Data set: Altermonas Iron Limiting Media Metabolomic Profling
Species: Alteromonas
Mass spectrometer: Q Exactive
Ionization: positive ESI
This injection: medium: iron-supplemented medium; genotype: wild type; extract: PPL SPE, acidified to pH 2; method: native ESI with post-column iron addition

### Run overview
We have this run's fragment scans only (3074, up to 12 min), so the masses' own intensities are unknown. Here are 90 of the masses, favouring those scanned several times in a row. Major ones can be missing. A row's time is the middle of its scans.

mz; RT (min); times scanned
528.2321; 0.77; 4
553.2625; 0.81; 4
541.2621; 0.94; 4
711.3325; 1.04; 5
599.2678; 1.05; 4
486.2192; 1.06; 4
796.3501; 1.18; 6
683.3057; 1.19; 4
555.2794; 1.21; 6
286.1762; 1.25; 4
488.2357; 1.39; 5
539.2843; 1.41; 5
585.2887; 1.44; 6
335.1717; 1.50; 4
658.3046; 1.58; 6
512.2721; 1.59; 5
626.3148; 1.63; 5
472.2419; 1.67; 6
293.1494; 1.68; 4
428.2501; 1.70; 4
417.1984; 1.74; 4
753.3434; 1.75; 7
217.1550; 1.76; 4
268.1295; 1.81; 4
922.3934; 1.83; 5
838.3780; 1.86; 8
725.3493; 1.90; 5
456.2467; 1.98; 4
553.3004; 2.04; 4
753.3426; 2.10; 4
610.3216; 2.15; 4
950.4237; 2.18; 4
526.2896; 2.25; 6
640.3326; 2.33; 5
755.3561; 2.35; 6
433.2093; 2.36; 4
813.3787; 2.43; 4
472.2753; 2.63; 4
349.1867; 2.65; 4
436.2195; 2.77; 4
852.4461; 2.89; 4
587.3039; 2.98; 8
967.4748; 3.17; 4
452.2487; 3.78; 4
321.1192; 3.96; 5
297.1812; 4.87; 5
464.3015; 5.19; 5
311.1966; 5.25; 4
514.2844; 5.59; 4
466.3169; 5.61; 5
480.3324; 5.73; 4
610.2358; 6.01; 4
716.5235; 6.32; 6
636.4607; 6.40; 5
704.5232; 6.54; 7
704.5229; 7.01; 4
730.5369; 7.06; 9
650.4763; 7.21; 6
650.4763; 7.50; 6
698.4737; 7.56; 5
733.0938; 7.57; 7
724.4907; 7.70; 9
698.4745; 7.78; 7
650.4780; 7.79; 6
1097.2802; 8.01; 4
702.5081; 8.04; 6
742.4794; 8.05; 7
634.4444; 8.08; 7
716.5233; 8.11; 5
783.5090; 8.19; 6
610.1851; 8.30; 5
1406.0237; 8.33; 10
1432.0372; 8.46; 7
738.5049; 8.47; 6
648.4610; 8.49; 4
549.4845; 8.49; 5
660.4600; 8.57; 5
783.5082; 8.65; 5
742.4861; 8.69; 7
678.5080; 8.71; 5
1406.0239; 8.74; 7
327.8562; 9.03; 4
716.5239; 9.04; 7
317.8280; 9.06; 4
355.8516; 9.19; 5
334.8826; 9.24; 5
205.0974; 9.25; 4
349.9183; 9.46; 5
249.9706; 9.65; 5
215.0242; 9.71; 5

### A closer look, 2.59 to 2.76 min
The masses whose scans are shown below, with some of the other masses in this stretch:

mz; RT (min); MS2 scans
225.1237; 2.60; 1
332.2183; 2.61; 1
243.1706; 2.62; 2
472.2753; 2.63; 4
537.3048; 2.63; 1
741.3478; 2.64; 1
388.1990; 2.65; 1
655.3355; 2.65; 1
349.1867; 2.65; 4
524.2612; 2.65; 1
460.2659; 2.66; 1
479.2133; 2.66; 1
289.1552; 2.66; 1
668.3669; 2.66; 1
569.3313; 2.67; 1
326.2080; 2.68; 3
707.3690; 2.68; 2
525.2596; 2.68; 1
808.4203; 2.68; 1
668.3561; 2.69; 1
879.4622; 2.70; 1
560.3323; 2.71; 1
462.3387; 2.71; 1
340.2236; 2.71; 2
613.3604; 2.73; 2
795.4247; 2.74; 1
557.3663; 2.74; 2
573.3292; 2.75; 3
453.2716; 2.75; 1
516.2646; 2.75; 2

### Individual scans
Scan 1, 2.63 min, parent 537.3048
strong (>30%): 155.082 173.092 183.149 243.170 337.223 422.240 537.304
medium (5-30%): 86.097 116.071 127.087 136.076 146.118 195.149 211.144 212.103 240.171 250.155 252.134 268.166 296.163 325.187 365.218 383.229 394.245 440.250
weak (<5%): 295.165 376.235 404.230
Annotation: [M+H]+ of C25H40N6O7; a weak lead is CCC(C)C(NC(=O)C1CCCN1C(=O)CNC(=O)C1CCCN1)C(=O)NCC(=O)N1CCCC1C(=O)O or something close to it. Class: Polypeptides.
Annotated peaks:
86.097: C5H12N+
116.071: C5H10NO2+
127.087: C6H11N2O+
136.076: C8H10NO+
146.118: C7H16NO2+
155.082: C7H11N2O2+
173.092: C7H13N2O3+
183.149: C10H19N2O+
195.149: C11H19N2O+
211.144: C11H19N2O2+
212.103: C9H14N3O3+
240.171: C12H22N3O2+
243.170: C12H23N2O3+
250.155: C13H20N3O2+
252.134: C12H18N3O3+
268.166: C13H22N3O3+
295.165: C15H23N2O4+
325.187: C15H25N4O4+
365.218: C18H29N4O4+
383.229: C18H31N4O5+
394.245: C19H32N5O4+
404.230: C20H30N5O4+
422.240: C20H32N5O5+
440.250: C20H34N5O6+ (C5H7NO lost)
537.304: C25H41N6O7+ (precursor)
Ranked candidates for C25H40N6O7 [M+H]+:
CCC(C)C(NC(=O)C1CCCN1C(=O)CNC(=O)C1CCCN1)C(=O)NCC(=O)N1CCCC1C(=O)O 29%
CC(C)CC(NC(=O)C1CCCN1C(=O)CNC(=O)C1CCCN1)C(=O)NCC(=O)N1CCCC1C(=O)O (in silico) 7%
none of these 64%

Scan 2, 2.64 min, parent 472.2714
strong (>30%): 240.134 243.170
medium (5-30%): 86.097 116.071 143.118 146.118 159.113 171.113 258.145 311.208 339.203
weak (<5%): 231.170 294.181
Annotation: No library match. Formula: undetermined. Small ions: 159.113 C7H15N2O2+, 146.118 C7H16NO2+, 143.118 C7H15N2O+, 116.071 C5H10NO2+, 86.097 C5H12N+.

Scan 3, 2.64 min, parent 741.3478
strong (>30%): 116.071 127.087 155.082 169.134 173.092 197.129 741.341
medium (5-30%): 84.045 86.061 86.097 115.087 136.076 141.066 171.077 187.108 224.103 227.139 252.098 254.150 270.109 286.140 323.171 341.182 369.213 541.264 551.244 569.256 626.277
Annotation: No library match. Formula: undetermined. Small ions: 173.092 C7H13N2O3+, 171.077 C7H11N2O3+, 169.134 C9H17N2O+, 155.082 C7H11N2O2+, 141.066 C6H9N2O2+, 136.076 C8H10NO+, 127.087 C6H11N2O+, 116.071 C5H10NO2+, 115.087 C5H11N2O+, 86.097 C5H12N+, 86.061 C4H8NO+, 84.045 C4H6NO+.

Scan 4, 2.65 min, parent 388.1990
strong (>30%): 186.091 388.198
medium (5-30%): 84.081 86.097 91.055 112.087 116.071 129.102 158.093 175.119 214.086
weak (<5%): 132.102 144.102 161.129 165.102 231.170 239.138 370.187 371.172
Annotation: The ion is C19H26N5O4+. Class: Carboxylic acids and derivatives.
Annotated peaks:
84.081: C5H10N+
86.097: C5H12N+
91.055: C7H7+
112.087: C5H10N3+
116.071: C5H10NO2+
129.102: C6H13N2O+
144.102: C7H14NO2+
158.093: C6H12N3O2+
161.129: C7H17N2O2+
165.102: C9H13N2O+
175.119: C6H15N4O2+
186.091: C12H12NO+
214.086: C13H12NO2+
388.198: C19H26N5O4+ (precursor)

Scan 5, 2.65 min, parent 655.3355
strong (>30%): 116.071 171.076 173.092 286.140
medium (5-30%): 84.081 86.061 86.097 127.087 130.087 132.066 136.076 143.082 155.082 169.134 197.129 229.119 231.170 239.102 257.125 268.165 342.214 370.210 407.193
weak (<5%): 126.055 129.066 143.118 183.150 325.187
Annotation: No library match. Formula: undetermined. Small ions: 173.092 C7H13N2O3+, 171.076 C7H11N2O3+, 169.134 C9H17N2O+, 155.082 C7H11N2O2+, 143.082 C6H11N2O2+, 136.076 C8H10NO+, 132.066 C5H10NO3+, 130.087 C6H12NO2+, 127.087 C6H11N2O+, 116.071 C5H10NO2+, 86.097 C5H12N+, 86.061 C4H8NO+, 84.081 C5H10N+.

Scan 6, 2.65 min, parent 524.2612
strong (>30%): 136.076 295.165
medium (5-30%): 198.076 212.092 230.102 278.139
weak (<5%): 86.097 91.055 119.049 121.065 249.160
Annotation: Ion formula probably C25H38N3O9+.
Annotated peaks:
136.076: C8H10NO+
198.076: C9H12NO4+
212.092: C10H14NO4+
230.102: C10H16NO5+
278.139: C15H20NO4+
295.165: C15H23N2O4+

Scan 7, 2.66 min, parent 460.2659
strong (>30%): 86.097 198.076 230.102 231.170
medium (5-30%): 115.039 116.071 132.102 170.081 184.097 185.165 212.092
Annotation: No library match. Formula: undetermined. Small ions: 132.102 C6H14NO2+, 116.071 C5H10NO2+, 115.039 C5H7O3+, 86.097 C5H12N+.

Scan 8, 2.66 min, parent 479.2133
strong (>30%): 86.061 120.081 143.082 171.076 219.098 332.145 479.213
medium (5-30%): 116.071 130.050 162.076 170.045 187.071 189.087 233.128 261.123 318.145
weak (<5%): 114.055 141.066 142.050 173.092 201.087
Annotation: C22H31N4O8+; most likely C22H30N4O8 as [M+H]+. No structure assigned. Class: Carboxylic acids and derivatives.
Annotated peaks:
86.061: C4H8NO+
114.055: C5H8NO2+
116.071: C5H10NO2+
120.081: C8H10N+
130.050: C5H8NO3+
143.082: C6H11N2O2+
162.076: C6H12NO4+
170.045: C7H8NO4+
171.076: C7H11N2O3+
173.092: C7H13N2O3+
187.071: C7H11N2O4+
189.087: C7H13N2O4+
219.098: C8H15N2O5+
233.128: C13H17N2O2+
261.123: C14H17N2O3+
318.145: C16H20N3O4+
332.145: C13H22N3O7+
479.213: C22H31N4O8+ (precursor)

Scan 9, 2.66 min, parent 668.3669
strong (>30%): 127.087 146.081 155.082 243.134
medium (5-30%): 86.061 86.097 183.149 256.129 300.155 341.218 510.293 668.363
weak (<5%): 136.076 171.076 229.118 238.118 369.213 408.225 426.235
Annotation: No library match. Formula: undetermined. Small ions: 155.082 C7H11N2O2+, 146.081 C6H12NO3+, 127.087 C6H11N2O+, 86.097 C5H12N+, 86.061 C4H8NO+.

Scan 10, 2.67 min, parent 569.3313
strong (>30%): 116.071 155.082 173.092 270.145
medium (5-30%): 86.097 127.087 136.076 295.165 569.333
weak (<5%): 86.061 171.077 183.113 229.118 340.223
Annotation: C26H45N6O8+; most likely C26H44N6O8 as [M+H]+. No structure assigned. Class: Polypeptides.
Annotated peaks:
86.061: C4H8NO+
86.097: C5H12N+
116.071: C5H10NO2+
127.087: C6H11N2O+
136.076: C8H10NO+
155.082: C7H11N2O2+
173.092: C7H13N2O3+
229.118: C10H17N2O4+
270.145: C12H20N3O4+
295.165: C15H23N2O4+
569.333: C26H45N6O8+ (precursor)

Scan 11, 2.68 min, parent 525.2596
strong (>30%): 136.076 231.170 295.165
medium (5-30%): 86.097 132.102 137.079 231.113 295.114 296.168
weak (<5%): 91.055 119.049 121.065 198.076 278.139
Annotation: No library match. Formula: undetermined. Small ions: 136.076 C8H10NO+, 132.102 C6H14NO2+, 86.097 C5H12N+.

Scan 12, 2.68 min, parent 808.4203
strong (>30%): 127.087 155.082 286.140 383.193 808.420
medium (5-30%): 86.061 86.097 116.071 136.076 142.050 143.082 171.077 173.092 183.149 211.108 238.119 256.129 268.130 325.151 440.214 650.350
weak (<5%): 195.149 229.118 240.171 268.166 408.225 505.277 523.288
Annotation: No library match. Formula: undetermined. Small ions: 173.092 C7H13N2O3+, 171.077 C7H11N2O3+, 155.082 C7H11N2O2+, 143.082 C6H11N2O2+, 142.050 C6H8NO3+, 136.076 C8H10NO+, 127.087 C6H11N2O+, 116.071 C5H10NO2+, 86.097 C5H12N+, 86.061 C4H8NO+.

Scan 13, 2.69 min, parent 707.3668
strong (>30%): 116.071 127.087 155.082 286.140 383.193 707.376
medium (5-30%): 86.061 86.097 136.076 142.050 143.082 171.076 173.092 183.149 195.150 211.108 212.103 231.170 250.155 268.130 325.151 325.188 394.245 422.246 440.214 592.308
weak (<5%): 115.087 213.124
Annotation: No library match. Formula: undetermined. Small ions: 173.092 C7H13N2O3+, 171.076 C7H11N2O3+, 155.082 C7H11N2O2+, 143.082 C6H11N2O2+, 142.050 C6H8NO3+, 136.076 C8H10NO+, 127.087 C6H11N2O+, 116.071 C5H10NO2+, 115.087 C5H11N2O+, 86.097 C5H12N+, 86.061 C4H8NO+.

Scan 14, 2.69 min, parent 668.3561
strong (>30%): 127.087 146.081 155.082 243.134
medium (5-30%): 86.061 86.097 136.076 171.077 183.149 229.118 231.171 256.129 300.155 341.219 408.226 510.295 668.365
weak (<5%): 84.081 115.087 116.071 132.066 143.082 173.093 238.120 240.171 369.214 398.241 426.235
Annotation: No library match. Formula: undetermined. Small ions: 171.077 C7H11N2O3+, 155.082 C7H11N2O2+, 146.081 C6H12NO3+, 136.076 C8H10NO+, 127.087 C6H11N2O+, 86.097 C5H12N+, 86.061 C4H8NO+.

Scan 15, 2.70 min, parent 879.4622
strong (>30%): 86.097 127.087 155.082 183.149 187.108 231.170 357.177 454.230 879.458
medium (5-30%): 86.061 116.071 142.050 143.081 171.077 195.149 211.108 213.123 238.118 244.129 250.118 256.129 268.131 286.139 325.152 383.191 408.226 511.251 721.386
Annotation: Ion formula probably C39H63N10O13+.
Annotated peaks:
86.061: C4H8NO+
86.097: C5H12N+
116.071: C5H10NO2+
127.087: C6H11N2O+
142.050: C6H8NO3+
143.081: C6H11N2O2+
155.082: C7H11N2O2+
171.077: C7H11N2O3+
183.149: C10H19N2O+
187.108: C8H15N2O3+
195.149: C11H19N2O+
211.108: C10H15N2O3+
213.123: C10H17N2O3+
231.170: C11H23N2O3+
238.118: C11H16N3O3+
244.129: C10H18N3O4+
250.118: C12H16N3O3+
256.129: C11H18N3O4+
268.131: C13H14N7+
286.139: C12H20N3O5+
879.458: C39H63N10O13+ (precursor)

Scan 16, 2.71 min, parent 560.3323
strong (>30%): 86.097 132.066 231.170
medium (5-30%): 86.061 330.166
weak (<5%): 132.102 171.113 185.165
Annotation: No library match. Ranked ion formulas (unconfirmed): C30H46N3O7+, score 0.12. Small ions: 132.066 C5H10NO3+, 86.097 C5H12N+, 86.061 C4H8NO+.

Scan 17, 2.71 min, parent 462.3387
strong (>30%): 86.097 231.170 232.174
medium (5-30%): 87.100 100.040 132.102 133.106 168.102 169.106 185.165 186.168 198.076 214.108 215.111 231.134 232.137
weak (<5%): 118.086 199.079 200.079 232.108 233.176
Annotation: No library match. Formula: undetermined. Small ions: 132.102 C6H14NO2+, 100.040 C4H6NO2+, 86.097 C5H12N+.

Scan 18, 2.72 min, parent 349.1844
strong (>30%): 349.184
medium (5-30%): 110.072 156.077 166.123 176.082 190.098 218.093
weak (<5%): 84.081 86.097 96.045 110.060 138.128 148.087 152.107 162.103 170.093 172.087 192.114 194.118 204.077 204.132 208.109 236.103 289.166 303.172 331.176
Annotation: Ion formula probably C14H30NaO8+. This ion alone may not settle the call.

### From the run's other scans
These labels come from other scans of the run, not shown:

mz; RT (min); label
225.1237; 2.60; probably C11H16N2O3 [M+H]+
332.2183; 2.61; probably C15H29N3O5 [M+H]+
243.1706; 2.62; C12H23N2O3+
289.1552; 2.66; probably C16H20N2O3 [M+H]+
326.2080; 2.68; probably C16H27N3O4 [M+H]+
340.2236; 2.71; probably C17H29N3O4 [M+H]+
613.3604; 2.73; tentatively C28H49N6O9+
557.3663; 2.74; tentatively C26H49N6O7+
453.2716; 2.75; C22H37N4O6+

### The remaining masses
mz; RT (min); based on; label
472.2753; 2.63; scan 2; unlabelled
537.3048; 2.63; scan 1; tentatively CCC(C)C(NC(=O)C1CCCN1C(=O)CNC(=O)C1CCCN1)C(=O)NCC(=O)N1CCCC1C(=O)O or an isomer, C25H40N6O7 [M+H]+
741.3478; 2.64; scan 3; unlabelled
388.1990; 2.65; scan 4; C19H26N5O4+
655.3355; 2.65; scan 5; unlabelled
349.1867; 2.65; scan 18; tentatively C14H30NaO8+
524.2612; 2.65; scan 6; tentatively C25H38N3O9+
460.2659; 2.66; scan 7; unlabelled
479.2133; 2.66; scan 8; probably C22H30N4O8 [M+H]+
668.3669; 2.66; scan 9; unlabelled
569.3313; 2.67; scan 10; probably C26H44N6O8 [M+H]+
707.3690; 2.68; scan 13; unlabelled
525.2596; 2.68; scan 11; unlabelled
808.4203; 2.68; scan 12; unlabelled
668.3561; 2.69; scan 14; unlabelled
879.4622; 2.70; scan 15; tentatively C39H63N10O13+
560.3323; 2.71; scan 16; unlabelled
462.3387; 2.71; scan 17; unlabelled
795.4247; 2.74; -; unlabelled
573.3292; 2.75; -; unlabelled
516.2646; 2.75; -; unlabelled